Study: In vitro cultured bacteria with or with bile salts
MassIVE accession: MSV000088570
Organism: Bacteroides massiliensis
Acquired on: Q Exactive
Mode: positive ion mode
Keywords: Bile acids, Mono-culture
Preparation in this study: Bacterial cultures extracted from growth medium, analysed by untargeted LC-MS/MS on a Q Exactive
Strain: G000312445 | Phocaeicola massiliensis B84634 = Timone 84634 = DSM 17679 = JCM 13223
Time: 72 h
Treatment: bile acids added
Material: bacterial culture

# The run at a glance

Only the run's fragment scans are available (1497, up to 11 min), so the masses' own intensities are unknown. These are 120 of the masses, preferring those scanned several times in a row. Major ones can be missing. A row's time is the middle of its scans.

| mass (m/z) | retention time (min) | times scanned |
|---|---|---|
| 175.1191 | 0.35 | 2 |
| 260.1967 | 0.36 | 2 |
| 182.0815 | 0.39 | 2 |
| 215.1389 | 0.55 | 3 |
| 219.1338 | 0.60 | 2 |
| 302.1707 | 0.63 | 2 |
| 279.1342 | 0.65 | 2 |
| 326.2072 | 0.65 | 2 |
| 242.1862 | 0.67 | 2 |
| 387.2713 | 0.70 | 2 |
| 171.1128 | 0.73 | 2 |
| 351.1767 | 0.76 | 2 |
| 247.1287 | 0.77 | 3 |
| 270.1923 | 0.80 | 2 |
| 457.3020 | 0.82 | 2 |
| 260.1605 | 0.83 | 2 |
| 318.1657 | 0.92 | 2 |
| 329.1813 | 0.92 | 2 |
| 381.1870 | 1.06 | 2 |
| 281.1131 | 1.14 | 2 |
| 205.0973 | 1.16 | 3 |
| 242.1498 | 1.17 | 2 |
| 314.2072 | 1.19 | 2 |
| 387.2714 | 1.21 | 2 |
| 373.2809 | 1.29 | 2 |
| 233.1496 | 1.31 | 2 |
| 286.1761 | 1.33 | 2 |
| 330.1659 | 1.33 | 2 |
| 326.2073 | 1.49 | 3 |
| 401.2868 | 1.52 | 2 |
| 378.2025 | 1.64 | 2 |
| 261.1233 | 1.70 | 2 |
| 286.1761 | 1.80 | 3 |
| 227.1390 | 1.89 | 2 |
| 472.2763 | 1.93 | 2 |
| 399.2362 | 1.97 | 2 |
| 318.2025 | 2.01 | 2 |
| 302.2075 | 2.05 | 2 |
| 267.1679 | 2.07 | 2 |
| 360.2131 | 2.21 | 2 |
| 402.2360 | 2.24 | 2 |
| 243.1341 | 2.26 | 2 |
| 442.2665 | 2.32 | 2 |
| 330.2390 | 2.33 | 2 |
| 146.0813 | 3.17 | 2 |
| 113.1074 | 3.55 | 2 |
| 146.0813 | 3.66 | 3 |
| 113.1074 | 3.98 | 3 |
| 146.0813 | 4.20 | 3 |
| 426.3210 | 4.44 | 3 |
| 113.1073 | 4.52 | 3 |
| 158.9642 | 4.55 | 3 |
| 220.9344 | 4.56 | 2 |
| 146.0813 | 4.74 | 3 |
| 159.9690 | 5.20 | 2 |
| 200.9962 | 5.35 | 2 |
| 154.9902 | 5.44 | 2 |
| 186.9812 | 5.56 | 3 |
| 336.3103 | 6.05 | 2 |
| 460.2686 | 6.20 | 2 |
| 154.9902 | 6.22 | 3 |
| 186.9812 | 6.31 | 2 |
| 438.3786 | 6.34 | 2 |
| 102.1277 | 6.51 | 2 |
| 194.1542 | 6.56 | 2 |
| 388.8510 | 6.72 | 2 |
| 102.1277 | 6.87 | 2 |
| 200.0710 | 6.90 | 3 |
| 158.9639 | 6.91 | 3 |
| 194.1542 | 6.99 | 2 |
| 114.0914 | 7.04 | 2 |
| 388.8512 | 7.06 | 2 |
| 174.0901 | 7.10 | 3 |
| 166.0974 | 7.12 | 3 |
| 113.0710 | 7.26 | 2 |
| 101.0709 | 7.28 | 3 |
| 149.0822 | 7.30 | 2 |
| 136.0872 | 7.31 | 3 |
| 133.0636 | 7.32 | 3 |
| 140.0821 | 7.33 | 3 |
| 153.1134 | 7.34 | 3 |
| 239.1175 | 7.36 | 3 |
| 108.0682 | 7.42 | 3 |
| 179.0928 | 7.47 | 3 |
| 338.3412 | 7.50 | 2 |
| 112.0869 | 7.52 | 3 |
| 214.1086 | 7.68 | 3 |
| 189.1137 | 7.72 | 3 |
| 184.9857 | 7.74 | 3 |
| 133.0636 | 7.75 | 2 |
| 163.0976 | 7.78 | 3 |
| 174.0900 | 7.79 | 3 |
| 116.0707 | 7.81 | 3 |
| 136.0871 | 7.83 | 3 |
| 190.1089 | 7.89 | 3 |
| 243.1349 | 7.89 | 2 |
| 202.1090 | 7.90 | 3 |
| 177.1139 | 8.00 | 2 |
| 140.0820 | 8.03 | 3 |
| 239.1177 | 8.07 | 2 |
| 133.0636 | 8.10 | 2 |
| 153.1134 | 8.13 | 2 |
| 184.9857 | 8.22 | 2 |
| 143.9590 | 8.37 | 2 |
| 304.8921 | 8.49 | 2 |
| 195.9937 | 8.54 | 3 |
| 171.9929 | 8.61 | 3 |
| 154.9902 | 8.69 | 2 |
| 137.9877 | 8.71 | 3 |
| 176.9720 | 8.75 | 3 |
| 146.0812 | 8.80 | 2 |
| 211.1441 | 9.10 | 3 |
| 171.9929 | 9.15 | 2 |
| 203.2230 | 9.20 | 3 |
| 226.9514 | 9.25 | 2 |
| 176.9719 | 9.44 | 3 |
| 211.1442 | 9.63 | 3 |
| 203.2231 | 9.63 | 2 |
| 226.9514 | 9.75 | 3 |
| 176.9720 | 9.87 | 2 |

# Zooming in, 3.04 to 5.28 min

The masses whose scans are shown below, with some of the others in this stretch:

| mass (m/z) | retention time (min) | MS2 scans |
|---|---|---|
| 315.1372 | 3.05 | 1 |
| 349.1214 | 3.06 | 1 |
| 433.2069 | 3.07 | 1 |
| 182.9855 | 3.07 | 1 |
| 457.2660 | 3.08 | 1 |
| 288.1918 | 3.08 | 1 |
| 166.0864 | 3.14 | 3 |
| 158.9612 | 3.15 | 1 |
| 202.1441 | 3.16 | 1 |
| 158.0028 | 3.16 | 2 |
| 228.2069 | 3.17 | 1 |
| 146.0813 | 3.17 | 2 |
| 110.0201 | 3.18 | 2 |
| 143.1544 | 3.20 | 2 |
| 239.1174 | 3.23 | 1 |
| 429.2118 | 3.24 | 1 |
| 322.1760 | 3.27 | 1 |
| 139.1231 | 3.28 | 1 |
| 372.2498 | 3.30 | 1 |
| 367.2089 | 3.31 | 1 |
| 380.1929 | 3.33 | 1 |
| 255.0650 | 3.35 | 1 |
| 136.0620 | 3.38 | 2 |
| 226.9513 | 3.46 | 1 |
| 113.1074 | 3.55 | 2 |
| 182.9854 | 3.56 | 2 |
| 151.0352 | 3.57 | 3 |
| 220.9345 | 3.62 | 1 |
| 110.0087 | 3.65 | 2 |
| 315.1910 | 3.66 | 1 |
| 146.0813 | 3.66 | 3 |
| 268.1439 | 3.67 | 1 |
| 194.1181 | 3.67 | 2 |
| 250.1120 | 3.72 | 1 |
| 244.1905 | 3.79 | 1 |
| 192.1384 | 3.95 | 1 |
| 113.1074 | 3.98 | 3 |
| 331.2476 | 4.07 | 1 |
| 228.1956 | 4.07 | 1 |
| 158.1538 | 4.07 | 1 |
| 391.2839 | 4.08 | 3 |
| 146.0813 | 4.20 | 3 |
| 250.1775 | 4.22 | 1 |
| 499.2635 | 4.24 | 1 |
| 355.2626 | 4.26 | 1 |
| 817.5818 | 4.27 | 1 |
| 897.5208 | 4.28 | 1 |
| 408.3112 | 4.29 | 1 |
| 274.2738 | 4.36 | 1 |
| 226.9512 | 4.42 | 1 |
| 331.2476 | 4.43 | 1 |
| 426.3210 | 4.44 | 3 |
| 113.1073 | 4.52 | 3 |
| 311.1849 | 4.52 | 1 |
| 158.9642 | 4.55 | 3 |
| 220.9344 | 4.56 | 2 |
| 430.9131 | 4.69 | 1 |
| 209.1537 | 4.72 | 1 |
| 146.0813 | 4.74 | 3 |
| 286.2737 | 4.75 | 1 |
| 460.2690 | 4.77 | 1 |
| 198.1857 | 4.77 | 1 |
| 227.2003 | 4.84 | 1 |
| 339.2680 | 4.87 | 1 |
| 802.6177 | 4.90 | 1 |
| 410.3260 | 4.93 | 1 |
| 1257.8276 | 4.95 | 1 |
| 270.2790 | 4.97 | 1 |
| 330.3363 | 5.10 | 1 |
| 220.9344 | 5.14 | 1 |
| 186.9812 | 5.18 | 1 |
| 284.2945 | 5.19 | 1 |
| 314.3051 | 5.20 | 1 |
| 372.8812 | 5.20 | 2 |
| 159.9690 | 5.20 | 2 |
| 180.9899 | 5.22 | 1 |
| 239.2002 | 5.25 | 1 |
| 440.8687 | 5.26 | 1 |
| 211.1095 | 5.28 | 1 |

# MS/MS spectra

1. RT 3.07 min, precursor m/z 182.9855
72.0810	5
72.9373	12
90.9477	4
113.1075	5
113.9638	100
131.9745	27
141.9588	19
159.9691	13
Reads as inorganic or metal-containing ion. (p = 0.80)

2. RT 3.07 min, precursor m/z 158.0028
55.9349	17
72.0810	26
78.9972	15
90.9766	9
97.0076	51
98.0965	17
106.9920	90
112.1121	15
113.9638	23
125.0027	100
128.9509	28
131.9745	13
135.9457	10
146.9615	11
No confident match or formula.

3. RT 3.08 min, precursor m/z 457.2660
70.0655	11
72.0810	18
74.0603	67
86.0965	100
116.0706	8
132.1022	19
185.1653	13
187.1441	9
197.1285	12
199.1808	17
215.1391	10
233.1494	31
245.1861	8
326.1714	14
Ion C21H37N4O7+, likely [M+H]+ of C21H36N4O7; structure open. (p = 0.86). Likely class: Polypeptides.
Assigned peaks: 326.1714 C15H24N3O5+; 245.1861 C12H25N2O3+; 233.1494 C10H21N2O4+; 215.1391 C10H19N2O3+; 199.1808 C11H23N2O+; 197.1285 C10H17N2O2+; 187.1441 C9H19N2O2+; 185.1653 C10H21N2O+; 132.1022 C6H14NO2+; 116.0706 C5H10NO2+; 86.0965 C5H12N+; 74.0603 C3H8NO+; 72.0810 C4H10N+; 70.0655 C4H8N+

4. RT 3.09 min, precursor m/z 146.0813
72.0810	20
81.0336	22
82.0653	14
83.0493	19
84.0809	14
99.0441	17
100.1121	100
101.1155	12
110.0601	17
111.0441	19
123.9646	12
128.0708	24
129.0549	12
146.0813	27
Ion C6H12NO3+, likely [M+H]+ of C6H11NO3; structure open. A better scan would help confirm this. (p = 0.74).
Assigned peaks: 146.0813 precursor; 129.0549 C6H9O3+; 128.0708 C6H10NO2+; 111.0441 C6H7O2+; 110.0601 C6H8NO+; 99.0441 C5H7O2+; 84.0809 C5H10N+; 83.0493 C5H7O+; 82.0653 C5H8N+; 81.0336 C5H5O+; 72.0810 C4H10N+

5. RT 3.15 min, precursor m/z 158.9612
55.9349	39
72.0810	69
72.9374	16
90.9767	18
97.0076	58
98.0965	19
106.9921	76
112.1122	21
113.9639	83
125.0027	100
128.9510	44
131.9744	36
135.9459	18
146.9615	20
Reads as inorganic or metal-containing ion. (p = 0.80)

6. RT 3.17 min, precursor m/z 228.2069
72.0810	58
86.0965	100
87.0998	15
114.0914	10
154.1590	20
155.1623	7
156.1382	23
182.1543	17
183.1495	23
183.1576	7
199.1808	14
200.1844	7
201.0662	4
Composition C12H26N3O+; not identified further. A better scan would help confirm this. (p = 0.94).
Assigned peaks: 199.1808 C11H23N2O+; 183.1495 C10H19N2O+; 182.1543 C11H20NO+; 156.1382 C9H18NO+; 154.1590 C10H20N+; 114.0914 C6H12NO+; 86.0965 C5H12N+; 72.0810 C4H10N+

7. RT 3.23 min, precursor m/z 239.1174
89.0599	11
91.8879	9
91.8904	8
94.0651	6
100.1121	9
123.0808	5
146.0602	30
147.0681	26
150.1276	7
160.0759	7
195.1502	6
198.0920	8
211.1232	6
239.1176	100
Ion C15H15N2O+, likely [M+H]+ of C15H14N2O; structure open. A better scan would help confirm this. (p = 0.83).
Assigned peaks: 239.1176 precursor; 211.1232 C14H15N2+; 198.0920 C13H12NO+; 160.0759 C10H10NO+; 147.0681 C9H9NO+•; 146.0602 C9H8NO+; 123.0808 C8H11O+; 94.0651 C6H8N+

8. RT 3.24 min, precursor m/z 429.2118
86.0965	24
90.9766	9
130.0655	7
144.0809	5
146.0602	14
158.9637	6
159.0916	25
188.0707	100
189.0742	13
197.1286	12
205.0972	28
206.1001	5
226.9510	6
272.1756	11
Ion C22H29N4O5+, likely [M+H]+ of C22H28N4O5; structure open. (p = 0.84).
Possible structures (probability): CC(C)CC(NC(=O)C1CCC(=O)N1)C(=O)NC(Cc1c[nH]c2ccccc12)C(=O)O as [M+H]+ (in silico), p=0.07; CC(C)CC(NC(=O)C(N)CCC(=O)O)C(=O)NC(Cc1c[nH]c2ccccc12)C(=O)O as [M+H-H2O]+, p=0.04; something else, p=0.89
Assigned peaks: 272.1756 C16H22N3O+; 205.0972 C11H13N2O2+; 197.1286 C10H17N2O2+; 188.0707 C11H10NO2+; 159.0916 C10H11N2+; 146.0602 C9H8NO+; 144.0809 C10H10N+; 130.0655 C9H8N+; 86.0965 C5H12N+

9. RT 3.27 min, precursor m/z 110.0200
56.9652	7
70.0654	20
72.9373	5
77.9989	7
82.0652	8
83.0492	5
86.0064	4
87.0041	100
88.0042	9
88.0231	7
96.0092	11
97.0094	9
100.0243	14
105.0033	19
Reads as inorganic or metal-containing ion. (p = 0.91)

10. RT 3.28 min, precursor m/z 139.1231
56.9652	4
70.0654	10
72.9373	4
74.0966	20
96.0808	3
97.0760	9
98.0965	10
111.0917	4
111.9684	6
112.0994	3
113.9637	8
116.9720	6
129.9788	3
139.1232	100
Best ion formula, uncertain: C8H15N2+. A better scan would help confirm this. (p = 0.72).
Assigned peaks: 139.1232 precursor; 111.0917 C6H11N2+; 98.0965 C6H12N+; 97.0760 C5H9N2+; 96.0808 C6H10N+; 74.0966 C4H12N+; 70.0654 C4H8N+

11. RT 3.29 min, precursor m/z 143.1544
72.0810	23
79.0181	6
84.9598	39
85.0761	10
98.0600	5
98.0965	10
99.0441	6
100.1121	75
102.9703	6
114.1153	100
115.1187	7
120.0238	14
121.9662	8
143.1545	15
Ion C8H19N2+, likely [M+H]+ of C8H18N2; structure open. (p = 0.74).
Assigned peaks: 143.1545 precursor; 100.1121 C6H14N+; 98.0965 C6H12N+; 85.0761 C4H9N2+; 72.0810 C4H10N+

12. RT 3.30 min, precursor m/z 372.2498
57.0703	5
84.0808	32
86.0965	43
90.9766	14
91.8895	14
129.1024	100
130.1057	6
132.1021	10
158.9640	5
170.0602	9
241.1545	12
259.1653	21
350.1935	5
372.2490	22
Ion C18H34N3O5+, likely [M+H]+ of C18H33N3O5; structure open. (p = 0.89). Likely class: Carboxylic acids and derivatives.
Assigned peaks: 372.2490 precursor; 259.1653 C12H23N2O4+; 241.1545 C12H21N2O3+; 170.0602 C11H8NO+; 132.1021 C6H14NO2+; 129.1024 C6H13N2O+; 86.0965 C5H12N+; 84.0808 C5H10N+; 57.0703 C4H9+

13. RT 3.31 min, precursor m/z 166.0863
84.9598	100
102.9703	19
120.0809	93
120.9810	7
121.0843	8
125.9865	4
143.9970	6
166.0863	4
Composition C9H12NO2+; not identified further. A better scan would help confirm this. Some main peaks are unassigned, so the spectrum may be mixed.

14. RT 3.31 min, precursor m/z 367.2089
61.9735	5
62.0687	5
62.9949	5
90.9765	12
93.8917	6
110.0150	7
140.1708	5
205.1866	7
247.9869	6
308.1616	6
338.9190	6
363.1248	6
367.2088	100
Composition C18H32NaO6+; not identified further. A better scan would help confirm this.

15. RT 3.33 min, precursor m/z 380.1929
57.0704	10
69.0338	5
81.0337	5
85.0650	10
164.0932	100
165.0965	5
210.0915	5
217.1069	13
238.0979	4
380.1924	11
Ion C17H26N5O5+, likely [M+H]+ of C17H25N5O5; structure open. (p = 0.88). Likely class: Purine nucleosides.
Possible structures for C17H25N5O5 [M+H]+ (probability): CC(C)CC(=O)OCC1OC(n2cnc3c(N(C)C)ncnc32)C(O)C1O (in silico), p=0.09; CCCCC(=O)OC1C(O)C(CO)OC1n1cnc2c(N(C)C)ncnc21, p=0.07; CCCCC(=O)OC1C(O)C(O)COC1n1cnc2c(N(C)C)ncnc21, p=0.04; Cc1nc2c(ncn2C2OC(CO)C(O)C2OC(=O)CC(C)C)c(=N)n1C, p=0.04; something else, p=0.76
Assigned peaks: 380.1924 precursor; 238.0979 C14H12N3O+; 217.1069 C10H17O5+; 210.0915 C14H12NO+; 164.0932 C7H10N5+; 85.0650 C5H9O+; 81.0337 C5H5O+; 69.0338 C4H5O+; 57.0704 C4H9+

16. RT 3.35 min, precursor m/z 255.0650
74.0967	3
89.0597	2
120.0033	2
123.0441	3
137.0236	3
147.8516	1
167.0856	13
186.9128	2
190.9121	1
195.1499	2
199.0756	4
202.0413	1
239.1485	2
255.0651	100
Ion C15H11O4+, likely [M+H]+ of C15H10O4; structure open. (p = 0.86).
Assigned peaks: 255.0651 precursor; 199.0756 C13H11O2+; 167.0856 C13H11+; 137.0236 C7H5O3+; 123.0441 C7H7O2+

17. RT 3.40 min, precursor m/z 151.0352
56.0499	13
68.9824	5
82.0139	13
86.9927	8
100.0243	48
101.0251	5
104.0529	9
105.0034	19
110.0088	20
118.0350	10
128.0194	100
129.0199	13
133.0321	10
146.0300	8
Reads as magnesium adduct ion (MgC5H7N2O2+). (p = 0.79)

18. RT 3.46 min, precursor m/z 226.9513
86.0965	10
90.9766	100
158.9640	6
Reads as salt cluster ion. (p = 0.97)

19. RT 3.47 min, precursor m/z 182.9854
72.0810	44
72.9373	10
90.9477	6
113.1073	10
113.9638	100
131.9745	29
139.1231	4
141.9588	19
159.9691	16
Reads as iron adduct ion (FeC5H7N2O2+). (p = 0.82)

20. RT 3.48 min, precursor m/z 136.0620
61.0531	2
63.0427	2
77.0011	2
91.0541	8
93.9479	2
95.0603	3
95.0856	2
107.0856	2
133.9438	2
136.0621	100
Best ion formula, uncertain: C5H6N5+.

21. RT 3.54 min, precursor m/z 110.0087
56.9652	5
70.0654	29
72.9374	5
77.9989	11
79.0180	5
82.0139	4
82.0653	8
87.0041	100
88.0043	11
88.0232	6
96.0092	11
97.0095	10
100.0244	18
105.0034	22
Reads as magnesium adduct ion (MgC3H4NO2+). (p = 0.94)

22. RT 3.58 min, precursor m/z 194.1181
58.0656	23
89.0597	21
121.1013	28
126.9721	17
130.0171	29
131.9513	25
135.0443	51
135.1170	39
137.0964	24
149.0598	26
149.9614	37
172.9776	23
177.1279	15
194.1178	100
Best ion formula, uncertain: C11H16NO2+. A better scan would help confirm this.

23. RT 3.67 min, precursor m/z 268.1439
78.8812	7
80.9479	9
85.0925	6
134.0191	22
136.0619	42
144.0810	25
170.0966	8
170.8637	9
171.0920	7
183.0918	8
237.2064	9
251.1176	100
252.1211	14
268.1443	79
Composition C16H18N3O+; not identified further. (p = 0.98).
Assigned peaks: 268.1443 precursor; 251.1176 C16H15N2O+; 183.0918 C12H11N2+; 171.0920 C11H11N2+; 170.0966 C12H12N+; 144.0810 C10H10N+

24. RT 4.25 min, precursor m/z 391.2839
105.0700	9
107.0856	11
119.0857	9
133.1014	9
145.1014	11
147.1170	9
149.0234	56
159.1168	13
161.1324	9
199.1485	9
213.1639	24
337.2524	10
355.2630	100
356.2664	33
Composition C24H39O4+; not identified further. (p = 1.00). Likely class: Steroids and steroid derivatives.
Possible structures for C24H38O4 [M+H]+ (probability): CC(CCC(=O)O)C1CCC2C3CC(=O)C4CC(O)CCC4(C)C3CCC12C, p=0.11; 3beta-Hydroxy-11-oxo-5beta-cholan-24-oic Acid, CC(CCC(=O)O)C1CCC2C3CCC4CC(O)CCC4(C)C3C(=O)CC12C, p=0.06; 3beta,7beta-Dihydroxychol-5-en-24-oic Acid, CC(CCC(=O)O)C1CCC2C3C(O)C=C4CC(O)CCC4(C)C3CCC12C, p=0.06; 3alpha,12beta-Dihydroxy-5beta-chol-9(11)-en-24-oic Acid, CC(CCC(=O)O)C1CCC2C3CCC4CC(O)CCC4(C)C3=CC(O)C12C, p=0.05; CC(CCC(=O)O)C1CCC2C3C4OC4C4CC(O)CCC4(C)C3CCC12C, p=0.03; something else, p=0.69
Assigned peaks: 355.2630 C24H35O2+; 337.2524 C24H33O+; 213.1639 C16H21+; 199.1485 C15H19+; 161.1324 C12H17+; 159.1168 C12H15+; 149.0234 C8H5O3+; 147.1170 C11H15+; 145.1014 C11H13+; 133.1014 C10H13+; 119.0857 C9H11+; 107.0856 C8H11+; 105.0700 C8H9+

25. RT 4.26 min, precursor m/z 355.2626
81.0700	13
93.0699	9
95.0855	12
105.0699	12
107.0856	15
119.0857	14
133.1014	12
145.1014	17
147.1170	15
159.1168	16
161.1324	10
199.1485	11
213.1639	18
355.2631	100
Composition C24H35O2+; not identified further. (p = 1.00). Likely class: Steroids and steroid derivatives. Possibly formed in the source.
Assigned peaks: 355.2631 precursor; 213.1639 C16H21+; 199.1485 C15H19+; 161.1324 C12H17+; 159.1168 C12H15+; 147.1170 C11H15+; 145.1014 C11H13+; 133.1014 C10H13+; 119.0857 C9H11+; 107.0856 C8H11+; 105.0699 C8H9+; 95.0855 C7H11+; 93.0699 C7H9+; 81.0700 C6H9+

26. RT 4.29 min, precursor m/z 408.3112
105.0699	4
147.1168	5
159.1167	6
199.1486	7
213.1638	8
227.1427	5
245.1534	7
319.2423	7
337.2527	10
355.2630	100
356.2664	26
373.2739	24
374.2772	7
Tentatively 7alpha-hydroxy-3-oxo-5beta-cholan-24-oate, CC(CCC(=O)O)C1CCC2C3C(O)CC4CC(=O)CCC4(C)C3CCC12C or a related isomer (C24H38O4, [M+NH4]+). (p = 0.68). Likely class: Steroids and steroid derivatives.
Assigned peaks: 373.2739 C24H37O3+; 355.2630 C24H35O2+; 337.2527 C24H33O+; 319.2423 C24H31+; 213.1638 C16H21+; 199.1486 C15H19+; 159.1167 C12H15+; 147.1168 C11H15+; 105.0699 C8H9+

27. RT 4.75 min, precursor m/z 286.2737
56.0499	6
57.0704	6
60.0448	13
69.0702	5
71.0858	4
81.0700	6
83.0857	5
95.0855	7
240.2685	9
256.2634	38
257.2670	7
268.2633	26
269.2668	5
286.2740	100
Composition C17H36NO2+; not identified further. (p = 1.00). Likely class: Organooxygen compounds.
Assigned peaks: 286.2740 precursor; 268.2633 C17H34NO+; 256.2634 C16H34NO+; 240.2685 C16H34N+; 95.0855 C7H11+; 83.0857 C6H11+; 81.0700 C6H9+; 71.0858 C5H11+; 69.0702 C5H9+; 60.0448 C2H6NO+; 57.0704 C4H9+; 56.0499 C3H6N+

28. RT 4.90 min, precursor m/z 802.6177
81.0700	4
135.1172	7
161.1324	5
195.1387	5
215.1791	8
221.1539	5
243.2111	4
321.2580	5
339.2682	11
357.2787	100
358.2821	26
Composition C48H84NO8+; not identified further. Another ion of the same compound would help confirm this. (p = 0.93).
Assigned peaks: 357.2787 C24H37O2+; 339.2682 C24H35O+; 321.2580 C24H33+; 243.2111 C18H27+; 221.1539 C14H21O2+; 215.1791 C16H23+; 195.1387 C12H19O2+; 161.1324 C12H17+; 135.1172 C10H15+; 81.0700 C6H9+

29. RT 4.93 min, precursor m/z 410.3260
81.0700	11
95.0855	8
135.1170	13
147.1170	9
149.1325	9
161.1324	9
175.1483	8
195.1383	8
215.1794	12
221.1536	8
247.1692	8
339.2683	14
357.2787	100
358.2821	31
Putatively Deoxycholic acid (C24H40O4, [M+NH4]+): C1C(O)CCC2(C)C1CCC1C2CC(O)C2(C)C(C(C)CCC(=O)O)CCC12 Could also be ChenoDeoxyCholic acid (CC(CCC(=O)O)C1CCC2C3C(O)CC4CC(O)CCC4(C)C3CCC12C). Belongs to Steroids and steroid derivatives.
Assigned peaks: 357.2787 C24H37O2+; 339.2683 C24H35O+; 221.1536 C14H21O2+; 215.1794 C16H23+; 195.1383 C12H19O2+; 175.1483 C13H19+; 161.1324 C12H17+; 149.1325 C11H17+; 147.1170 C11H15+; 135.1170 C10H15+; 95.0855 C7H11+; 81.0700 C6H9+

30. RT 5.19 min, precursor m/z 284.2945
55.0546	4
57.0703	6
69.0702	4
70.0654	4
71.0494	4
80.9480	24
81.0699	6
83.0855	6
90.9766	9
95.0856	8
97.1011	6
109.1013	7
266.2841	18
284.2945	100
Ion C18H38NO+, likely [M+H]+ of C18H37NO; structure open. (p = 0.84).
Possible structures for C18H37NO [M+H]+ (probability): 1-deoxy-3-dehydrosphinganine, CCCCCCCCCCCCCCCC(=O)C(C)N, p=0.10; 2-aminooctadec-9-en-1-ol, CCCCCCCCC=CCCCCCCC(N)CO, p=0.05; something else, p=0.85
Assigned peaks: 284.2945 precursor; 266.2841 C18H36N+; 109.1013 C8H13+; 97.1011 C7H13+; 95.0856 C7H11+; 83.0855 C6H11+; 81.0699 C6H9+; 71.0494 C4H7O+; 70.0654 C4H8N+; 69.0702 C5H9+; 57.0703 C4H9+; 55.0546 C4H7+

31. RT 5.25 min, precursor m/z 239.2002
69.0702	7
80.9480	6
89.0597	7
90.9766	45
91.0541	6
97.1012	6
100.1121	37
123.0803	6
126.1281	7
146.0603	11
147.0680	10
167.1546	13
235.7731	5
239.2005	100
By mass alone: 167.1546 C10H19N2+, 123.0803 C8H11O+, 97.1012 C7H13+, 89.0597 C4H9O2+, 69.0702 C5H9+. Commonly read as 89.0597 (polyethylene glycol unit), though other structures fit.

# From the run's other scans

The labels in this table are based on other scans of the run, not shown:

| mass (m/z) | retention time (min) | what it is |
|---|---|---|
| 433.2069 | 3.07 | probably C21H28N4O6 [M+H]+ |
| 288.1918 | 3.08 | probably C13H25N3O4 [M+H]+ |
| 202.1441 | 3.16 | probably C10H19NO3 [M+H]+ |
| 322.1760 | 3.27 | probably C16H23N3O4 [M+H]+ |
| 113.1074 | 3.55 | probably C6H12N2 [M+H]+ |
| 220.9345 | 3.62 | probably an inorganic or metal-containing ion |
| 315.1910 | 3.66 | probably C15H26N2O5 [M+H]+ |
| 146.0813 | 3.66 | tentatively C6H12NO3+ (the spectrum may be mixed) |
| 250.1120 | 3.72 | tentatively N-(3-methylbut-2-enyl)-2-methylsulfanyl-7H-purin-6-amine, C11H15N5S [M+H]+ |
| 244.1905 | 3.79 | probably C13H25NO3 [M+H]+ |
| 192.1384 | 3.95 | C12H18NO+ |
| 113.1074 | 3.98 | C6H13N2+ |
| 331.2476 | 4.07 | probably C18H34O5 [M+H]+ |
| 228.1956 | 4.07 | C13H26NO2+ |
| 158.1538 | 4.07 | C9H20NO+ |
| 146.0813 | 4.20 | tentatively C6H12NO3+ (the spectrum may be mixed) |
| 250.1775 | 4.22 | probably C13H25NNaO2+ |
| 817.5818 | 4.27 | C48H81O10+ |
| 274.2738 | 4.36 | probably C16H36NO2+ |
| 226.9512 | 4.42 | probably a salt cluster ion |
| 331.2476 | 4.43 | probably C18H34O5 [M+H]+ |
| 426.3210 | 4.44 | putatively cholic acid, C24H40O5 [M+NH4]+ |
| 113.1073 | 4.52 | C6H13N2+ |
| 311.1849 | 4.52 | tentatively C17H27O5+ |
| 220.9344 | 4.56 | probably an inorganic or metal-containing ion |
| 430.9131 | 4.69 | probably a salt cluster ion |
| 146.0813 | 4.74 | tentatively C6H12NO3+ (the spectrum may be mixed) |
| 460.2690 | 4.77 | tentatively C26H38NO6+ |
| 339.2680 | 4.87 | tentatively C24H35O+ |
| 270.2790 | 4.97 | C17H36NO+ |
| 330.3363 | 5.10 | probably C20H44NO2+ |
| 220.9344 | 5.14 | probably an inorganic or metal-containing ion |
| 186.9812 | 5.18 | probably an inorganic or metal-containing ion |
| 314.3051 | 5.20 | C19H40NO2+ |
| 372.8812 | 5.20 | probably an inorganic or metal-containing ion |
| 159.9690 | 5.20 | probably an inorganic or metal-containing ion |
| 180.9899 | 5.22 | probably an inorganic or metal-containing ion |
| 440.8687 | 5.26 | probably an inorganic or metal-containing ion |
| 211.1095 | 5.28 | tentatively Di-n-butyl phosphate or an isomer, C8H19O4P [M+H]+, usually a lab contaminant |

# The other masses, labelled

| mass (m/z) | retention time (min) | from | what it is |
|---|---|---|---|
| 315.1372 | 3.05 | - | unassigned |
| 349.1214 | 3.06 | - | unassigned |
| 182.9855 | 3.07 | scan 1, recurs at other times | probably an inorganic or metal-containing ion (perhaps background, or a peak's tail) |
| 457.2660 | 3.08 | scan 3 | probably C21H36N4O7 [M+H]+ |
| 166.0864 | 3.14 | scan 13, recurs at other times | probably C9H12NO2+ (the spectrum may be mixed) (perhaps background, or a peak's tail) |
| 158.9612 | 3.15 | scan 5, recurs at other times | probably an inorganic or metal-containing ion (perhaps background, or a peak's tail) |
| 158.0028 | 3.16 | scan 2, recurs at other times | unassigned (perhaps background, or a peak's tail) |
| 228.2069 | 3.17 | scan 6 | probably C12H26N3O+ |
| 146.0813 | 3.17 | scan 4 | probably C6H11NO3 [M+H]+ |
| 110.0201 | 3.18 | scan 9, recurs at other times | probably an inorganic or metal-containing ion (perhaps background, or a peak's tail) |
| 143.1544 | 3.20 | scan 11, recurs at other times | probably C8H18N2 [M+H]+ (perhaps background, or a peak's tail) |
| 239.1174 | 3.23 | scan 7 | probably C15H14N2O [M+H]+ |
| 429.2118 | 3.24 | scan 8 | probably C22H28N4O5 [M+H]+ |
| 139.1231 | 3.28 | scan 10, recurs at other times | tentatively C8H15N2+ (perhaps background, or a peak's tail) |
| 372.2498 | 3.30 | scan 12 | probably C18H33N3O5 [M+H]+ |
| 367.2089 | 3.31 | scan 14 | probably C18H32NaO6+ |
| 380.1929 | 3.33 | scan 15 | probably C17H25N5O5 [M+H]+ |
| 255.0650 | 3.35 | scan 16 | probably C15H10O4 [M+H]+ |
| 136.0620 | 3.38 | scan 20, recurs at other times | tentatively C5H6N5+ (perhaps background, or a peak's tail) |
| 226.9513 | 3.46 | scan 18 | probably a salt cluster ion |
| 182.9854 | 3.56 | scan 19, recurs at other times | probably an iron adduct ion (perhaps background, or a peak's tail) |
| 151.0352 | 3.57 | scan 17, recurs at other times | probably a magnesium adduct ion (perhaps background, or a peak's tail) |
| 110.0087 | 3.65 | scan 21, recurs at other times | probably a magnesium adduct ion (perhaps background, or a peak's tail) |
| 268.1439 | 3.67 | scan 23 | C16H18N3O+ |
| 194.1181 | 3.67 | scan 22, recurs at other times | tentatively C11H16NO2+ (perhaps background, or a peak's tail) |
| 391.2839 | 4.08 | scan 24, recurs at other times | C24H39O4+ (perhaps background, or a peak's tail) |
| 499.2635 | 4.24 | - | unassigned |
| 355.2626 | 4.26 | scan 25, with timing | probably [M+H-2H2O]+ of the molecule that gives 408.3112 (tentatively 7alpha-hydroxy-3-oxo-5beta-cholan-24-oate or an isomer) |
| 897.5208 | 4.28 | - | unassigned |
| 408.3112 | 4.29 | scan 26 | tentatively 7alpha-hydroxy-3-oxo-5beta-cholan-24-oate or an isomer, C24H38O4 [M+NH4]+ |
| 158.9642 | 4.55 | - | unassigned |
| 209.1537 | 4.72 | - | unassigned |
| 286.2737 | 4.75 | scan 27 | C17H36NO2+ |
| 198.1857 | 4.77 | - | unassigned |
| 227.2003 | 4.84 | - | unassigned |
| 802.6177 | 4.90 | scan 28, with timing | probably [2M+NH4]+ of the molecule that gives 410.3260 (putatively Deoxycholic acid or an isomer) |
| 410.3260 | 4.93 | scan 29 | putatively Deoxycholic acid or an isomer, C24H40O4 [M+NH4]+ |
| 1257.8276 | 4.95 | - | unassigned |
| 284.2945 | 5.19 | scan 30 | probably C18H37NO [M+H]+ |
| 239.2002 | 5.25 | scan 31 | unassigned |

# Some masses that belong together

- At 4.29 min, 2 masses probably come from one molecule, tentatively 7alpha-hydroxy-3-oxo-5beta-cholan-24-oate or an isomer (C24H38O4): 408.3112 [M+NH4]+ and 355.2626 [M+H-2H2O]+.
- At 4.93 min, 2 masses probably come from one molecule, putatively Deoxycholic acid or an isomer (C24H40O4): 410.3260 [M+NH4]+ and 802.6177 [2M+NH4]+.